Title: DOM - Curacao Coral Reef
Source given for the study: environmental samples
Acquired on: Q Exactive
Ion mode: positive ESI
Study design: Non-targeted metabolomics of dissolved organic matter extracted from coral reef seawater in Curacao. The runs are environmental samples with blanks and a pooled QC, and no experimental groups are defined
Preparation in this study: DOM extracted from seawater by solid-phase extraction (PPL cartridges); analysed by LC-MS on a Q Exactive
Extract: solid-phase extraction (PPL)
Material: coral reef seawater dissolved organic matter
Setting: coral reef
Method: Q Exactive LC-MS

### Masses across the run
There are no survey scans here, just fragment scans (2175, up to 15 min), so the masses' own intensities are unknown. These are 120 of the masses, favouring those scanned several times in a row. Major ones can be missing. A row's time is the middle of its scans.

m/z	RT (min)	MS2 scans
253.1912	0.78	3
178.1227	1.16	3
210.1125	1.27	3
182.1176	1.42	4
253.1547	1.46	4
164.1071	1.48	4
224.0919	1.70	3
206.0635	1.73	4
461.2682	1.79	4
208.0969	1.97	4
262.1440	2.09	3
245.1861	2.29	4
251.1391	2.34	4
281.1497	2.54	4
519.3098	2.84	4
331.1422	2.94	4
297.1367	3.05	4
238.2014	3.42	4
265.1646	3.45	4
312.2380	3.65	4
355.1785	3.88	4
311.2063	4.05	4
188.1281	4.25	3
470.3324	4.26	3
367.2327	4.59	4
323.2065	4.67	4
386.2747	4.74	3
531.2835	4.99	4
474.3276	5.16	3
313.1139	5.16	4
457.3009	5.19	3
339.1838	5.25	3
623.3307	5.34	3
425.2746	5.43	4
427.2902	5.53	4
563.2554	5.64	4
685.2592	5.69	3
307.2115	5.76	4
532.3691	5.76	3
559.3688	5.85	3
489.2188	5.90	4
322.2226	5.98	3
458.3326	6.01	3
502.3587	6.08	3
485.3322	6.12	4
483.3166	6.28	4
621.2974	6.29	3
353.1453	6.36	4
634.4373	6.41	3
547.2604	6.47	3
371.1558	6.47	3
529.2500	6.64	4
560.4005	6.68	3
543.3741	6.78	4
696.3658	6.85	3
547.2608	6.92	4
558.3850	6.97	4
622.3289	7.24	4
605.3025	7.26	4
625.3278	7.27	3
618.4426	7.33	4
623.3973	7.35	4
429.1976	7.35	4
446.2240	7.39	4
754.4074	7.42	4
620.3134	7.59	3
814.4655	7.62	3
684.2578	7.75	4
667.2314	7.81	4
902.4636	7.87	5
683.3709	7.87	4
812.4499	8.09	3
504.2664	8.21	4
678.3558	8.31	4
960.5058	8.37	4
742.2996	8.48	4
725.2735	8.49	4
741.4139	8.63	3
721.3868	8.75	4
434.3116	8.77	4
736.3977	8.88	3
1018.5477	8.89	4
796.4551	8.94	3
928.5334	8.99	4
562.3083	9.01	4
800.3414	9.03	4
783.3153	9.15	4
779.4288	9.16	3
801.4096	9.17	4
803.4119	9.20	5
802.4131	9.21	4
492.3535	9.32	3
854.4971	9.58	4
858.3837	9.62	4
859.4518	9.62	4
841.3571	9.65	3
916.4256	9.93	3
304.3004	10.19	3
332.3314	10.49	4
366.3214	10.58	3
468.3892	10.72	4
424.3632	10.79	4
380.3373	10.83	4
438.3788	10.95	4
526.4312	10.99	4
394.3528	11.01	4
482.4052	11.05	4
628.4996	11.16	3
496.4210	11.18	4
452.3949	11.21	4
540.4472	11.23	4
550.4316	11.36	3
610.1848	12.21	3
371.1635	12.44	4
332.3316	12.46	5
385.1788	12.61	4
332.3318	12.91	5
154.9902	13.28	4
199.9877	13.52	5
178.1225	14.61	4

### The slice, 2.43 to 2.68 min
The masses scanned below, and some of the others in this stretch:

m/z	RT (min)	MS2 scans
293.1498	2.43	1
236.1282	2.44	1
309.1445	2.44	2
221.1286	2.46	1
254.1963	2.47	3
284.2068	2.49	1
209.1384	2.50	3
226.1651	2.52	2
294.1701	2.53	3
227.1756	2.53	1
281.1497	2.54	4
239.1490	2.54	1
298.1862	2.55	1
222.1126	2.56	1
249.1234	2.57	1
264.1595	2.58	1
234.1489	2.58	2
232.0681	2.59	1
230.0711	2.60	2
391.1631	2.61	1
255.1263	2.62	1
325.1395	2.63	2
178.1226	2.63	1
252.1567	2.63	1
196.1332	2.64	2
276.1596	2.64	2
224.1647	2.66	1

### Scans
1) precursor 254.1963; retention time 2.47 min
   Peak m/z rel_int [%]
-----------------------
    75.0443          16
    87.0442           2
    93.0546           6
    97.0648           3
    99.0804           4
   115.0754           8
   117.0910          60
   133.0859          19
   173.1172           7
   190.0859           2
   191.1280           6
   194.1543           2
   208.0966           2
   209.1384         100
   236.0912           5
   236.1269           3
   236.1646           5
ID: Likely formula C11H24O5 ([M+NH4]+, ion C11H28NO5+). Estimated probability 0.84.
Peak assignments: 209.1384: C9H21O5+ loss of C2H7N | 191.1280: C9H19O4+ | 173.1172: C9H17O3+ | 133.0859: C6H13O3+ | 117.0910: C6H13O2+ | 115.0754: C6H11O2+ | 93.0546: C3H9O3+ loss of C8H19NO2 | 75.0443: C3H7O2+

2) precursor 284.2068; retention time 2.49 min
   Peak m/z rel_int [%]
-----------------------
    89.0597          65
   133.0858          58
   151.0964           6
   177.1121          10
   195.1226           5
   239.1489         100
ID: [M+NH4]+ of C12H26O6; best candidate, uncertain: 3,6,9,12,15-Pentaoxaheptadecan-1-ol, CCOCCOCCOCCOCCOCCO. Estimated probability 0.55. Likely class: Organooxygen compounds.
Structure candidates for C12H26O6 [M+NH4]+, most likely first: 3,6,9,12,15-Pentaoxaheptadecan-1-ol, CCOCCOCCOCCOCCOCCO (55%) | other (45%)
Peak assignments: 239.1489: C10H23O6+ loss of C2H7N | 195.1226: C8H19O5+ loss of C4H11NO | 151.0964: C6H15O4+ loss of C6H15NO2 | 133.0858: C6H13O3+ | 89.0597: C4H9O2+

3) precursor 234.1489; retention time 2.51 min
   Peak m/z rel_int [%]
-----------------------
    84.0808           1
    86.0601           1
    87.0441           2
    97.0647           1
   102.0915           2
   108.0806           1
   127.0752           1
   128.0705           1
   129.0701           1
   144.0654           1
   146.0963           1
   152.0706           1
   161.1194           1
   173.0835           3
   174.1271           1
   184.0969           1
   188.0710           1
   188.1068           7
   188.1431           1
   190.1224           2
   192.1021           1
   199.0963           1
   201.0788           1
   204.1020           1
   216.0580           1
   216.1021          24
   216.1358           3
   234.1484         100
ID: Ion formula probably C14H20NO2+.

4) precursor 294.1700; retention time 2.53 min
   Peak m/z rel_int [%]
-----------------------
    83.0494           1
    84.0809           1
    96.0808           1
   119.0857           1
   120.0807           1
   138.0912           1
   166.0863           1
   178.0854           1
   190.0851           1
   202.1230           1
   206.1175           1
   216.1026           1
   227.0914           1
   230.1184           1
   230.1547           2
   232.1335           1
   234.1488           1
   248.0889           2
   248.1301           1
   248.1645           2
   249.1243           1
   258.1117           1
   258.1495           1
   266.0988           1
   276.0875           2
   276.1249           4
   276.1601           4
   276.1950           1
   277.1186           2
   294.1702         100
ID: Composition C16H24NO4+; not identified further. Estimated probability 1.00.
Peak assignments: 294.1702: precursor | 276.1601: C16H22NO3+ loss of H2O | 258.1495: C16H20NO2+ loss of 2 H2O | 248.1645: C15H22NO2+ loss of CH2O2 | 234.1488: C14H20NO2+ loss of C2H4O2 | 232.1335: C14H18NO2+ loss of C2H6O2 | 230.1547: C15H20NO+ loss of CH2O2 + H2O | 230.1184: C14H16NO2+ | 216.1026: C13H14NO2+ | 206.1175: C12H16NO2+ loss of C4H8O2 | 202.1230: C13H16NO+ loss of C3H8O3 | 178.0854: C10H12NO2+ loss of C6H12O2 | 166.0863: C9H12NO2+ loss of C7H12O2 | 138.0912: C8H12NO+ loss of C8H12O3 | 120.0807: C8H10N+ loss of C8H14O4 | 119.0857: C9H11+ loss of C7H13NO4 | 96.0808: C6H10N+ loss of C10H14O4 | 84.0809: C5H10N+ | 83.0494: C5H7O+

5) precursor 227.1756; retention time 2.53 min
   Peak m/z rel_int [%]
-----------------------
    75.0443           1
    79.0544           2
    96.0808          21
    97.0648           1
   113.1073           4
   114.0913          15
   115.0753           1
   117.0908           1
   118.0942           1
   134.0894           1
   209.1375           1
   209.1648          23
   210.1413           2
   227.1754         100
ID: Composition C12H23N2O2+; not identified further. Estimated probability 0.99.
Peak assignments: 227.1754: precursor | 209.1648: C12H21N2O+ loss of H2O | 115.0753: C6H11O2+ loss of C6H12N2 | 114.0913: C6H12NO+ loss of C6H11NO | 113.1073: C6H13N2+ loss of C6H10O2 | 97.0648: C6H9O+ loss of C6H14N2O | 96.0808: C6H10N+ loss of C6H13NO2 | 79.0544: C6H7+ loss of C6H16N2O2

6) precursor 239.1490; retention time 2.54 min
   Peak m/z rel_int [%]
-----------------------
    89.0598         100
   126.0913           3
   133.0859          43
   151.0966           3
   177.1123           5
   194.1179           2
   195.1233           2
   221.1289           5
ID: Composition C10H23O6+; not identified further. Estimated probability 1.00. Likely class: Organooxygen compounds. May be an in-source fragment.
Peak assignments: 177.1123: C8H17O4+ loss of C2H6O2 | 133.0859: C6H13O3+ loss of C4H10O3 | 89.0598: C4H9O2+ loss of C6H14O4

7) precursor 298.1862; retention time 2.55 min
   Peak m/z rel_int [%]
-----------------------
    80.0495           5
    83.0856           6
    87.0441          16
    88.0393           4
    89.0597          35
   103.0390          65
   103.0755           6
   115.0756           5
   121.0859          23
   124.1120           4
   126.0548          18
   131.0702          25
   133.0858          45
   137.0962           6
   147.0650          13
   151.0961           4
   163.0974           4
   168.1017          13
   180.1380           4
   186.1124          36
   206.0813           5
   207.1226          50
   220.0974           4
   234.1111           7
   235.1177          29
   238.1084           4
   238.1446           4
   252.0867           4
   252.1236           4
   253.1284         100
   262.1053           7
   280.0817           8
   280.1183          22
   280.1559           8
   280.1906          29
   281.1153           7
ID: Composition C12H28NO7+; not identified further. Estimated probability 0.96.
Peak assignments: 253.1284: C10H21O7+ loss of C2H7N | 235.1177: C10H19O6+ | 207.1226: C9H19O5+ loss of C3H9NO2 | 186.1124: C9H16NO3+ | 168.1017: C9H14NO2+ | 163.0974: C7H15O4+ loss of C5H13NO3 | 151.0961: C6H15O4+ loss of C6H13NO3 | 147.0650: C6H11O4+ | 137.0962: C9H13O+ | 133.0858: C6H13O3+ loss of C6H15NO4 | 131.0702: C6H11O3+ | 121.0859: C5H13O3+ loss of C7H15NO4 | 115.0756: C6H11O2+ | 103.0755: C5H11O2+ loss of C7H17NO5 | 103.0390: C4H7O3+ | 89.0597: C4H9O2+ | 87.0441: C4H7O2+ | 83.0856: C6H11+

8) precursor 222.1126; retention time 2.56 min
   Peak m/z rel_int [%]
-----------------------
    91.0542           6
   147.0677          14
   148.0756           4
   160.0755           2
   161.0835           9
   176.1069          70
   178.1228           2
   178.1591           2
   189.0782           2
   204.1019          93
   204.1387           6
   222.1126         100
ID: Likely formula C12H15NO3 ([M+H]+, ion C12H16NO3+). Estimated probability 0.92.
Peak assignments: 222.1126: precursor | 204.1019: C12H14NO2+ loss of H2O | 176.1069: C11H14NO+ loss of CH2O2 | 147.0677: C9H9NO+• | 91.0542: C7H7+ loss of C5H9NO3

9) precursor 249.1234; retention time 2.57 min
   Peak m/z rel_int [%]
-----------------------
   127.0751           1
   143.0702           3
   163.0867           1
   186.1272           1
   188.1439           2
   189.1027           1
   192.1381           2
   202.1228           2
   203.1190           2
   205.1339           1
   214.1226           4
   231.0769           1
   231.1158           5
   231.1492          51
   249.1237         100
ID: Composition C13H17N2O3+; not identified further.

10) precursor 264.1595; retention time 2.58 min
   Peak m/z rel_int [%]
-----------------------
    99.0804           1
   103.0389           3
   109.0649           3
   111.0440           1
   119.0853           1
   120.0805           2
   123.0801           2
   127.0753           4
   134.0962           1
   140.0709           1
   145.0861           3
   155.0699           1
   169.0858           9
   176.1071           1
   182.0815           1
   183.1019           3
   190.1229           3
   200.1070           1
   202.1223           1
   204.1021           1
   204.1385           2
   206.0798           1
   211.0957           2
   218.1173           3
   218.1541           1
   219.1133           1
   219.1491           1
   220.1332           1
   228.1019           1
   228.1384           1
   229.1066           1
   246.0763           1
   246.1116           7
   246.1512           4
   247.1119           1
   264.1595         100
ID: Likely formula C15H21NO3 ([M+H]+, ion C15H22NO3+). Estimated probability 0.77.
Peak assignments: 264.1595: precursor | 228.1384: C15H18NO+ loss of 2 H2O | 220.1332: C13H18NO2+ loss of C2H4O | 218.1541: C14H20NO+ loss of CH2O2 | 218.1173: C13H16NO2+ loss of C2H6O | 204.1385: C13H18NO+ loss of C2H4O2 | 204.1021: C12H14NO2+ loss of C3H8O | 202.1223: C13H16NO+ loss of C2H6O2 | 200.1070: C13H14NO+ | 190.1229: C12H16NO+ loss of C3H6O2 | 183.1019: C10H15O3+ loss of C5H7N | 182.0815: C9H12NO3+ loss of C6H10 | 176.1071: C11H14NO+ loss of C4H8O2 | 169.0858: C9H13O3+ loss of C6H9N | 155.0699: C8H11O3+ loss of C7H11N | 145.0861: C7H13O3+ loss of C8H9N | 140.0709: C7H10NO2+ loss of C8H12O | 134.0962: C9H12N+ loss of C6H10O3 | 127.0753: C7H11O2+ loss of C8H11NO | 123.0801: C8H11O+ loss of C7H11NO2 | 120.0805: C8H10N+ loss of C7H12O3 | 119.0853: C9H11+ loss of C6H11NO3 | 111.0440: C6H7O2+ loss of C9H15NO | 109.0649: C7H9O+ loss of C8H13NO2 | 103.0389: C4H7O3+ loss of C11H15N | 99.0804: C6H11O+ loss of C9H11NO2

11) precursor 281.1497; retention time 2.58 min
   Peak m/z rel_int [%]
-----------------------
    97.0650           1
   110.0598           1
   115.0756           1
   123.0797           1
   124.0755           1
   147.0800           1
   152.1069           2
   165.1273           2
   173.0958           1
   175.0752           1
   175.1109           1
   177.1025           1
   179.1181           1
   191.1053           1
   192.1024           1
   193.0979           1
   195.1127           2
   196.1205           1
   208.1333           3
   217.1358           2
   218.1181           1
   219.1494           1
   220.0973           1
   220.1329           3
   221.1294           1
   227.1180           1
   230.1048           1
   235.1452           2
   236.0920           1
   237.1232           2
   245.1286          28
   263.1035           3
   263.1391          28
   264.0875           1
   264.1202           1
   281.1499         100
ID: Composition C14H21N2O4+; not identified further. Estimated probability 1.00.
Peak assignments: 281.1499: precursor | 263.1391: C14H19N2O3+ loss of H2O | 245.1286: C14H17N2O2+ loss of 2 H2O | 237.1232: C12H17N2O3+ loss of C2H4O | 220.1329: C13H18NO2+ loss of CH3NO2 | 219.1494: C13H19N2O+ loss of CH2O3 | 208.1333: C12H18NO2+ loss of C2H3NO2 | 195.1127: C10H15N2O2+ loss of C4H6O2 | 192.1024: C11H14NO2+ loss of C3H7NO2 | 175.0752: C11H11O2+ loss of C3H10N2O2 | 165.1273: C11H17O+ loss of C3H4N2O3 | 152.1069: C9H14NO+ loss of C5H7NO3 | 124.0755: C7H10NO+ loss of C7H11NO3

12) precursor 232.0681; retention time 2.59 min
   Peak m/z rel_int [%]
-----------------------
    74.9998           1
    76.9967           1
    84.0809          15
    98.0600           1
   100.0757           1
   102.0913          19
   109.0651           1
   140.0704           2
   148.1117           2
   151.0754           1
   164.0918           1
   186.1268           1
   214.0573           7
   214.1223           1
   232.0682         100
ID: Mass differences fit H2O to 214.0573. Low-mass fragments fit 140.0704 C7H10NO2+, 84.0809 C5H10N+. Possible markers: 84.0809 (lysine or pipecolate immonium).

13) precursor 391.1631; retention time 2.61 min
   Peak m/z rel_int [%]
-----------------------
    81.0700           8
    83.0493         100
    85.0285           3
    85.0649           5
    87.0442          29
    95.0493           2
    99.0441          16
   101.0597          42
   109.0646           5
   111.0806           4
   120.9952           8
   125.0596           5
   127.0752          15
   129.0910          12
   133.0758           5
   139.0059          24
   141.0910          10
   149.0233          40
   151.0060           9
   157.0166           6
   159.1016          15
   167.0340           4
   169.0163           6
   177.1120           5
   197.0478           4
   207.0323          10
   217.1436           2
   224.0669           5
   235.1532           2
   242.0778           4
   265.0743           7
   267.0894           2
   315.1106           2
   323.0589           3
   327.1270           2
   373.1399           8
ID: Ion formula probably C14H31O10S+. Estimated probability 0.59.
Peak assignments: 207.0323: C7H11O5S+ | 197.0478: C6H13O5S+ loss of C8H18O5 | 177.1120: C8H17O4+ | 169.0163: C4H9O5S+ | 159.1016: C8H15O3+ | 157.0166: C3H9O5S+ | 151.0060: C4H7O4S+ | 149.0233: C8H5O3+ | 141.0910: C8H13O2+ | 139.0059: C3H7O4S+ | 129.0910: C7H13O2+ | 127.0752: C7H11O2+ | 125.0596: C7H9O2+ | 120.9952: C3H5O3S+ | 111.0806: C7H11O+ | 109.0646: C7H9O+ | 101.0597: C5H9O2+ | 99.0441: C5H7O2+ | 87.0442: C4H7O2+ | 85.0649: C5H9O+ | 83.0493: C5H7O+ | 81.0700: C6H9+

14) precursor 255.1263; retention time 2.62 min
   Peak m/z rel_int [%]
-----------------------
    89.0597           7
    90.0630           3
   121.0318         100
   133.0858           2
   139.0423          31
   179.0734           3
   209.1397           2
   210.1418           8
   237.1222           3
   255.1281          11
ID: Low-mass fragments fit 89.0597 C4H9O2+. Ranked ion formulas (unconfirmed): C10H23O5S+, score 0.46.

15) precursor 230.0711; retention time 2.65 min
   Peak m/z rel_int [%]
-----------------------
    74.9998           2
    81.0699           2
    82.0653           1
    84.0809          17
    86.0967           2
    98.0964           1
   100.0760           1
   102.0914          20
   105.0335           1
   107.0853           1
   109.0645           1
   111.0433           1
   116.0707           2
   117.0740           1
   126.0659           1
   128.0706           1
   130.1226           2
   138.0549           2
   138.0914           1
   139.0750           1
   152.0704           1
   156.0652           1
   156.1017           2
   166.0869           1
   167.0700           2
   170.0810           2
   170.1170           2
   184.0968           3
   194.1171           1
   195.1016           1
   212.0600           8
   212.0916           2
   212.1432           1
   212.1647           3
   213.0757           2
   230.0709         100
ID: Mass differences fit H2O to 212.0600. Low-mass fragments fit 170.0810 C8H12NO3+, 156.1017 C8H14NO2+, 152.0704 C8H10NO2+, 138.0914 C8H12NO+, 116.0707 C5H10NO2+, 102.0914 C5H12NO+, 86.0967 C5H12N+, 84.0809 C5H10N+, 81.0699 C6H9+. Possible markers: 84.0809 (lysine or pipecolate immonium).

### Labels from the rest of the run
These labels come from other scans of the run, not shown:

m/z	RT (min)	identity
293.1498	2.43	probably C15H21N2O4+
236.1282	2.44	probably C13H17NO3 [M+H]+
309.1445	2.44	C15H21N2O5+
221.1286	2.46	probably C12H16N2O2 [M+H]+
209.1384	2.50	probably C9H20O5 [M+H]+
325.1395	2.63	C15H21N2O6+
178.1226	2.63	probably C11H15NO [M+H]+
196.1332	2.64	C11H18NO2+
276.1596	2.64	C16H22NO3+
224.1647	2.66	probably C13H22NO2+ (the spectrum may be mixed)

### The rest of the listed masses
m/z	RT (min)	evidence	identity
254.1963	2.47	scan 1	probably C11H24O5 [M+NH4]+
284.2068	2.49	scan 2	tentatively 3,6,9,12,15-Pentaoxaheptadecan-1-ol, C12H26O6 [M+NH4]+, usually a lab contaminant
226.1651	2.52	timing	probably [M+NH4]+ of the molecule that gives 209.1384 (C9H20O5)
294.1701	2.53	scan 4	C16H24NO4+
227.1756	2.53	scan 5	C12H23N2O2+
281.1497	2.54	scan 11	C14H21N2O4+
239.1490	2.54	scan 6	C10H23O6+, in a PEG-type series, so probably a contaminant
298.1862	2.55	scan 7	C12H28NO7+
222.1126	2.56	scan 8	probably C12H15NO3 [M+H]+
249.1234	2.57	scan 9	probably C13H17N2O3+
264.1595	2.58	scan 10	probably C15H21NO3 [M+H]+
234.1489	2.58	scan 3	tentatively C14H20NO2+
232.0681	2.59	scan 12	not assigned
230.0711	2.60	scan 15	not assigned
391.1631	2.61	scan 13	tentatively C14H31O10S+
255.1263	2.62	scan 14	not assigned
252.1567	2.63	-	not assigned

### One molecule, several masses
- At 2.50 min, 2 masses probably come from one molecule, C9H20O5: 209.1384 [M+H]+ and 226.1651 [M+NH4]+.